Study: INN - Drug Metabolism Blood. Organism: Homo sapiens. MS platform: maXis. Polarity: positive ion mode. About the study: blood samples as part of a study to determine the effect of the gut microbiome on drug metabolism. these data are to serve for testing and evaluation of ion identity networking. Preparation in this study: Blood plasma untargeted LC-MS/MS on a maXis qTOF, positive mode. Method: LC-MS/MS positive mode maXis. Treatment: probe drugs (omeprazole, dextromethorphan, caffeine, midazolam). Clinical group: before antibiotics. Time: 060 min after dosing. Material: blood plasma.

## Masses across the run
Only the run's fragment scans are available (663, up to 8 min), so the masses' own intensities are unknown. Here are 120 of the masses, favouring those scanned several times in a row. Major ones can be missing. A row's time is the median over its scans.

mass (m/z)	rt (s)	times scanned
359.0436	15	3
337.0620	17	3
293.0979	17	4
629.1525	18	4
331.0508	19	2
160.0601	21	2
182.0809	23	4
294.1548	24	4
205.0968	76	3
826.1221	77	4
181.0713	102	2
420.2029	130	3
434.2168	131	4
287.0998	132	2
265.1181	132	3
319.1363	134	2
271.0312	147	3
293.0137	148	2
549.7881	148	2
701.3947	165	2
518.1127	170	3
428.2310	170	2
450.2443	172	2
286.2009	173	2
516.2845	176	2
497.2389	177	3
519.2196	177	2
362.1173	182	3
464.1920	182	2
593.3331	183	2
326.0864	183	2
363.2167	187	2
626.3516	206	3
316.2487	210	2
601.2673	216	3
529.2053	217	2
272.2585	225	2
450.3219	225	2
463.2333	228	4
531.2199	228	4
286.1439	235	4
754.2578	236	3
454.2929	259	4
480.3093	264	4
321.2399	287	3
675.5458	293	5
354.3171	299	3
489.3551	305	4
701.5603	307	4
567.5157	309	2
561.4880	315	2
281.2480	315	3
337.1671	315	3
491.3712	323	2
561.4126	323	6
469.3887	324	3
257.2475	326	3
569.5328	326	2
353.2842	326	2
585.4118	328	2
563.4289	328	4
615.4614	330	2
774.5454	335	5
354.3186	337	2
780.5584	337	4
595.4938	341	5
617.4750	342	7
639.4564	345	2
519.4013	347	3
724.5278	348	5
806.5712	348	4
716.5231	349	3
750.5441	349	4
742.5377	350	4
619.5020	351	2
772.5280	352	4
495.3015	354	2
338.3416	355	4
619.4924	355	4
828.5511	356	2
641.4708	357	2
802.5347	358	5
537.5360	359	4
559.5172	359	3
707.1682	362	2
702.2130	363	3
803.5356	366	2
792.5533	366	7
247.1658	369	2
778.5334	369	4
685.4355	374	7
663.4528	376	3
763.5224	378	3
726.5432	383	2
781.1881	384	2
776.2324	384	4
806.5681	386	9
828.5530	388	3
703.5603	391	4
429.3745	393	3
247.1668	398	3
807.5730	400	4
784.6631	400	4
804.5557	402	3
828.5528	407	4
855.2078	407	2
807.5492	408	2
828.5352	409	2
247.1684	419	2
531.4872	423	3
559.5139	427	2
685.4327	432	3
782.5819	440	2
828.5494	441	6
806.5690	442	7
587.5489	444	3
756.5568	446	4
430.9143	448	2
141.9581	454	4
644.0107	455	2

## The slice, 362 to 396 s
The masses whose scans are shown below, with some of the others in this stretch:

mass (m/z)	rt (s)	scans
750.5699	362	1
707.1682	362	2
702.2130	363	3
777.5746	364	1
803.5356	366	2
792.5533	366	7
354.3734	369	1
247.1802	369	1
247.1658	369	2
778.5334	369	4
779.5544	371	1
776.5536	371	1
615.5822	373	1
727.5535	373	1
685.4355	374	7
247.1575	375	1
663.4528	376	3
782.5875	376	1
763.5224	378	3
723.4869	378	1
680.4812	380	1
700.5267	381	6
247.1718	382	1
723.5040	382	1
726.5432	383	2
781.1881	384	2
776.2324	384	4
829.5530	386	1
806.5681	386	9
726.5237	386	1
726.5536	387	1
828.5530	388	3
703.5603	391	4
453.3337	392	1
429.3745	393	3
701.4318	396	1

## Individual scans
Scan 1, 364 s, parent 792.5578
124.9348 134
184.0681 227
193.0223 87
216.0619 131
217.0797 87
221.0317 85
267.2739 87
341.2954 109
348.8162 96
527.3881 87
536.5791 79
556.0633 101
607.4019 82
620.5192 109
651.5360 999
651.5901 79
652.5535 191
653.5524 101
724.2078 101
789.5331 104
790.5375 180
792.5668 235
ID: Tentative composition C45H79NO8P+. Estimated probability 0.74. Likely class: Glycerophospholipids.
Fragment ions: 216.0619: C5H15NO6P+; 536.5791: C36H74NO+; 651.5360: C43H71O4+

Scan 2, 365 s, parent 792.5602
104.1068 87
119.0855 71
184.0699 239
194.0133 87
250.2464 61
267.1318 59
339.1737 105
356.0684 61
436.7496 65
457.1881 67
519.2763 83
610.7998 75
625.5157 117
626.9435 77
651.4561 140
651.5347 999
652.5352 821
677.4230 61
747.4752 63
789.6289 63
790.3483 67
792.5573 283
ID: Tentative composition C45H79NO8P+. Estimated probability 0.80. Likely class: Glycerophospholipids.
Fragment ions: 104.1068: C5H14NO+; 119.0855: C9H11+; 267.1318: C11H24O5P+; 651.5347: C43H71O4+; 652.5352: C39H75NO4P+; 792.5573: C45H79NO8P+ (precursor)

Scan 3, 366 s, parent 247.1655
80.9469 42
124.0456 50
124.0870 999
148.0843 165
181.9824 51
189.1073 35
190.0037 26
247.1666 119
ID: Tentative composition C12H19N6+. This scan alone may not settle the call. Estimated probability 0.90.
Fragment ions: 124.0870: C6H10N3+; 247.1666: C12H19N6+ (precursor)

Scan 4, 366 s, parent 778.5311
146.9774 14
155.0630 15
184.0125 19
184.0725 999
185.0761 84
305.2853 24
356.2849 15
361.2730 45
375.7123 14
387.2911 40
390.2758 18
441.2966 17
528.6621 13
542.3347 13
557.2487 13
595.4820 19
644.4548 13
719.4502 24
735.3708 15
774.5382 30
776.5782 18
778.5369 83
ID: Ion C44H77NO8P+, likely [M+H]+ of C44H76NO8P; structure open. Estimated probability 0.87. Likely class: Glycerophospholipids. This scan alone may not settle the call.
Fragment ions: 184.0725: C5H15NO4P+; 361.2730: C23H37O3+; 778.5369: C44H77NO8P+ (precursor)

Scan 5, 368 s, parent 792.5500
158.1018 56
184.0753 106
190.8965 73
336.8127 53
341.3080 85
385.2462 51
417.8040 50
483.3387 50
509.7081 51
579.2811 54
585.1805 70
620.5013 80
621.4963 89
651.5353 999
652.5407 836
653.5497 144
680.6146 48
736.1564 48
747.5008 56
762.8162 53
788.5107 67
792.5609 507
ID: Tentative composition C45H79NO8P+. Estimated probability 0.80. Likely class: Glycerophospholipids.
Fragment ions: 184.0753: C12H10NO+; 621.4963: C38H70O4P+; 651.5353: C43H71O4+; 653.5497: C43H73O4+; 747.5008: C43H72O8P+

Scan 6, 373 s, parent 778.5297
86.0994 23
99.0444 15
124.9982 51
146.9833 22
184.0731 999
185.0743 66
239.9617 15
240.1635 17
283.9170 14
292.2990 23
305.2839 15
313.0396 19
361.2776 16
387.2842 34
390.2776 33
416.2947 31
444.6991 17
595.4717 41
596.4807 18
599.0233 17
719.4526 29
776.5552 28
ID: Tentative composition C44H77NO8P+. This scan alone may not settle the call. Estimated probability 0.74.
Fragment ions: 124.9982: C2H6O4P+

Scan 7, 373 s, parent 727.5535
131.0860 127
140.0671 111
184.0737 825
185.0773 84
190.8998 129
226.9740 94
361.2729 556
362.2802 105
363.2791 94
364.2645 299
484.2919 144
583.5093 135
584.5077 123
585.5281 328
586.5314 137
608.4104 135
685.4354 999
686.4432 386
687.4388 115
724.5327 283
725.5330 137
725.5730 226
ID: Tentative composition C41H77NO7P+. The selected precursor is its M+1 isotope peak.

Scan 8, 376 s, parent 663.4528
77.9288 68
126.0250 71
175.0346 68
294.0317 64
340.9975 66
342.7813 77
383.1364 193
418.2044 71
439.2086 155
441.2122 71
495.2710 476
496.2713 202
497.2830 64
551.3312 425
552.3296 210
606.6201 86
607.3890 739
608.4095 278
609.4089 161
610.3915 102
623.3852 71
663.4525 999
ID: Ion C42H64O4P+, likely [M+H]+ of C42H63O4P; structure open. Estimated probability 0.79. Likely class: Organic phosphoric acids and derivatives.
Fragment ions: 383.1364: C22H24O4P+; 441.2122: C26H34O4P+; 497.2830: C30H42O4P+; 551.3312: C34H48O4P+; 607.3890: C38H56O4P+; 609.4089: C38H58O4P+; 663.4525: C42H64O4P+ (precursor)
Ranked candidates for C42H63O4P [M+H]+: Tris(2,4-di-tert-butylphenyl)phosphate, CC(C)(C)c1ccc(OP(=O)(Oc2ccc(C(C)(C)C)cc2C(C)(C)C)Oc2ccc(C(C)(C)C)cc2C(C)(C)C)c(C(C)(C)C)c1 0.45; something else 0.55

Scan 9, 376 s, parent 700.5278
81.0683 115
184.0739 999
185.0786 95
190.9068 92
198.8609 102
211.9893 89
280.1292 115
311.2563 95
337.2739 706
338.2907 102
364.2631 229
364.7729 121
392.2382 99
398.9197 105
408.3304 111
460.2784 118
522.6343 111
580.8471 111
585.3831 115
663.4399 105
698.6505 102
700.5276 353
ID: Tentative composition C39H75NO7P+. Estimated probability 0.58. Likely class: Glycerophospholipids.
Fragment ions: 81.0683: C6H9+; 311.2563: C19H35O3+; 337.2739: C21H37O3+; 460.2784: C23H43NO6P+; 585.3831: C32H58O7P+; 700.5276: C39H75NO7P+ (precursor)

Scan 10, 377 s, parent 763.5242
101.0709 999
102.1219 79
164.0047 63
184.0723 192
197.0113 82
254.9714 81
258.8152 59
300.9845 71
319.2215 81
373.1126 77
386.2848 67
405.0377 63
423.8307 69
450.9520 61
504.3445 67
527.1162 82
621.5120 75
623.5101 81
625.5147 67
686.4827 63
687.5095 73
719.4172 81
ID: Tentative composition C42H77NaO8P+. Another ion of the same compound would help confirm this. Much of the strong signal is not assigned to this ion.

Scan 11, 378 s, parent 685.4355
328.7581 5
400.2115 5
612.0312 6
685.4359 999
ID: Comes out with scan 8, and the two masses fit one molecule, C42H63O4P, as [M+H]+ there and [M+Na]+ here. So this ion is probably C42H63NaO4P+.

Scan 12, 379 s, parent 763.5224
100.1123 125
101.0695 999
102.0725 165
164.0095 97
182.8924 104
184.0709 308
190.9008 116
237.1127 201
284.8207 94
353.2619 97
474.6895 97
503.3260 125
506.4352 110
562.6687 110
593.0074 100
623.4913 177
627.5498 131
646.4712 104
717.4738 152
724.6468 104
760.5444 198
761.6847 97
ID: Precursor loses C2H6O to 717.4738. Small ions: 101.0695 C4H9N2O+, 100.1123 C6H14N+.

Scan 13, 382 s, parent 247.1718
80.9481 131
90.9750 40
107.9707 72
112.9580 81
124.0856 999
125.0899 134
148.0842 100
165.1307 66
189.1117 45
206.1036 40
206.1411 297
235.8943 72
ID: Tentative composition C16H23O2+. This scan alone may not settle the call. Much of the strong signal is not assigned to this ion.

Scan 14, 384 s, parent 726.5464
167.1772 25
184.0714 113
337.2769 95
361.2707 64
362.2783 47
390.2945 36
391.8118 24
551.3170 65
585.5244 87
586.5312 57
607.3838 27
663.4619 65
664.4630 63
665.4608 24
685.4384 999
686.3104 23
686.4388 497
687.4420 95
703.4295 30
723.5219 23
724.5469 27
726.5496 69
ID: Tentative composition C41H77NO7P+. Much of the strong signal is not assigned to this ion.

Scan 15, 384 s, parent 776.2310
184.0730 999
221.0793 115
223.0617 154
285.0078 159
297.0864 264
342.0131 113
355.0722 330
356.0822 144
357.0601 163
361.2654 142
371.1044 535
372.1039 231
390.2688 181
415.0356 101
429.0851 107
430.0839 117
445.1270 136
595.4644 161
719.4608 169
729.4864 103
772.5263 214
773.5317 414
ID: Reads as siloxane background ion. This scan alone may not settle the call. Estimated probability 0.77.

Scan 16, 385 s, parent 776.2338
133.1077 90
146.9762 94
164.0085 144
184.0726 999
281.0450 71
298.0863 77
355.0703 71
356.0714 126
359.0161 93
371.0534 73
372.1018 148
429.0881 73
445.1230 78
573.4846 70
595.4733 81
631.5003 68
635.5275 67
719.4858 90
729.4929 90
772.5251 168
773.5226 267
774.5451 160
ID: Reads as siloxane background ion. This scan alone may not settle the call. Estimated probability 0.93.

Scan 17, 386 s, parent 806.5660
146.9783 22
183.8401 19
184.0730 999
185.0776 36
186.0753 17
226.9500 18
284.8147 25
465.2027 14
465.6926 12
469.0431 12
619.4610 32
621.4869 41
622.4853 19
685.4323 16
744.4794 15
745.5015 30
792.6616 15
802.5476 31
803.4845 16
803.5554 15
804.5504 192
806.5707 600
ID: Ion C46H81NO8P+, likely [M+H]+ of C46H80NO8P; structure open. Estimated probability 0.89. Likely class: Glycerophospholipids.

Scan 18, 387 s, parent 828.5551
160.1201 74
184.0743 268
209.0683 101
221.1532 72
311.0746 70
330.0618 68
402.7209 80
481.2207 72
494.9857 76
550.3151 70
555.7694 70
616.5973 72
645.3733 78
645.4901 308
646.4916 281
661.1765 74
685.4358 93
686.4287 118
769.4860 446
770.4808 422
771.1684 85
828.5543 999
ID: Comes out with scan 17, and the two masses fit one molecule, C46H80NO8P, as [M+H]+ there and [M+Na]+ here. That would make the ion C46H80NNaO8P+.
Fragment ions: 221.1532: C14H21O2+; 828.5543: C46H80NNaO8P+ (precursor)

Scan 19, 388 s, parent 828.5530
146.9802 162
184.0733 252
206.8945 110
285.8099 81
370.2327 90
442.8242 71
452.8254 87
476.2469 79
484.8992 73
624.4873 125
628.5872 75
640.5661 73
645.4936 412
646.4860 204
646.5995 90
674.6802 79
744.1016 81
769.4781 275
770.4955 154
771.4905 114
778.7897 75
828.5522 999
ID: Appears at about the same time as scan 17, and the two masses fit one molecule, C46H80NO8P, as [M+H]+ there and [M+Na]+ here. So this ion is probably C46H80NNaO8P+.
Fragment ions: 146.9802: C2H5NaO4P+; 476.2469: C24H40NNaO5P+; 769.4781: C43H71NaO8P+; 771.4905: C43H73NaO8P+; 828.5522: C46H80NNaO8P+ (precursor)

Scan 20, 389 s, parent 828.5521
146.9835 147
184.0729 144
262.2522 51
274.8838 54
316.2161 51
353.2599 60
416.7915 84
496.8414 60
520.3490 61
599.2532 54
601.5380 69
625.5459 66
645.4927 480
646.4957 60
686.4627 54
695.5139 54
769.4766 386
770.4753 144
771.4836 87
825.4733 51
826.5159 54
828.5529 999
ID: Comes out with scan 17, and together they fit one molecule, C46H80NO8P, as [M+H]+ there and [M+Na]+ here. The ion is then C46H80NNaO8P+.
Fragment ions: 146.9835: C4H4O4P+; 769.4766: C43H71NaO8P+; 770.4753: C42H70NNaO8P+; 828.5529: C46H80NNaO8P+ (precursor)

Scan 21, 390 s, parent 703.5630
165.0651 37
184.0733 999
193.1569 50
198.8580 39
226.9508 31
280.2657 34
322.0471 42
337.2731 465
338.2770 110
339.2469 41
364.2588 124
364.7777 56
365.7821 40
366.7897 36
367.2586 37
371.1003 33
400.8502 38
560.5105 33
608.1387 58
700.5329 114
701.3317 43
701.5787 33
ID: Tentative formulas, best first: C40H80O7P+ 0.34.

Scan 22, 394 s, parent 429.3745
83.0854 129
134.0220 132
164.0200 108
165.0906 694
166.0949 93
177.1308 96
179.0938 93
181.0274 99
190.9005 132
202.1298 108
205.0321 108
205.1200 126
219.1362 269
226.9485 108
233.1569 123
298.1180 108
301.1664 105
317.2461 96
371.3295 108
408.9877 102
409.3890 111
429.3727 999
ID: Tentative composition C29H49O2+.

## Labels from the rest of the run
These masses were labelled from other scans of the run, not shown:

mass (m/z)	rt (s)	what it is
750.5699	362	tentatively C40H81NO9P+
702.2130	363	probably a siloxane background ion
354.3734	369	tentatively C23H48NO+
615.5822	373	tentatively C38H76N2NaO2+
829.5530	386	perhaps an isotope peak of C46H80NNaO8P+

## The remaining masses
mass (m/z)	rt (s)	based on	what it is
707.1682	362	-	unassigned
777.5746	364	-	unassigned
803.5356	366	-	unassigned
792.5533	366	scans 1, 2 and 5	tentatively C45H79NO8P+
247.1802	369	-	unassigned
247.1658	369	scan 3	tentatively C12H19N6+
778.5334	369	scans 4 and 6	probably C44H76NO8P [M+H]+
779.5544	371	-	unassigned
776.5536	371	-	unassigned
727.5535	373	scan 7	perhaps an isotope peak of C41H77NO7P+
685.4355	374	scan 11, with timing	probably [M+Na]+ of the molecule that gives 663.4528 (C42H63O4P)
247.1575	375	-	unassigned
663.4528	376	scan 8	probably C42H63O4P [M+H]+
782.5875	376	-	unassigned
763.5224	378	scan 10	tentatively C42H77NaO8P+ (the spectrum may be mixed)
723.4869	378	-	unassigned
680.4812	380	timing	probably [M+NH4]+ of the molecule that gives 663.4528 (C42H63O4P)
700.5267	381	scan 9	tentatively C39H75NO7P+
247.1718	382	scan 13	tentatively C16H23O2+ (the spectrum may be mixed)
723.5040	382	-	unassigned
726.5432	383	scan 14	tentatively C41H77NO7P+ (the spectrum may be mixed)
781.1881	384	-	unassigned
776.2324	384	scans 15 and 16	probably a siloxane background ion
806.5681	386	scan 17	probably C46H80NO8P [M+H]+
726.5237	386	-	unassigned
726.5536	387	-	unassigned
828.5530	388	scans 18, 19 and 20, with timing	probably [M+Na]+ of the molecule that gives 806.5681 (C46H80NO8P)
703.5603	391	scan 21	unassigned
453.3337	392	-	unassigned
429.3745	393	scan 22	tentatively C29H49O2+
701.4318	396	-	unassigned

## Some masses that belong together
- At 376 s, 3 masses probably come from one molecule, C42H63O4P: 663.4528 [M+H]+, 685.4355 [M+Na]+ and 680.4812 [M+NH4]+.
- At 386 s, 2 masses probably come from one molecule, C46H80NO8P: 806.5681 [M+H]+ and 828.5530 [M+Na]+.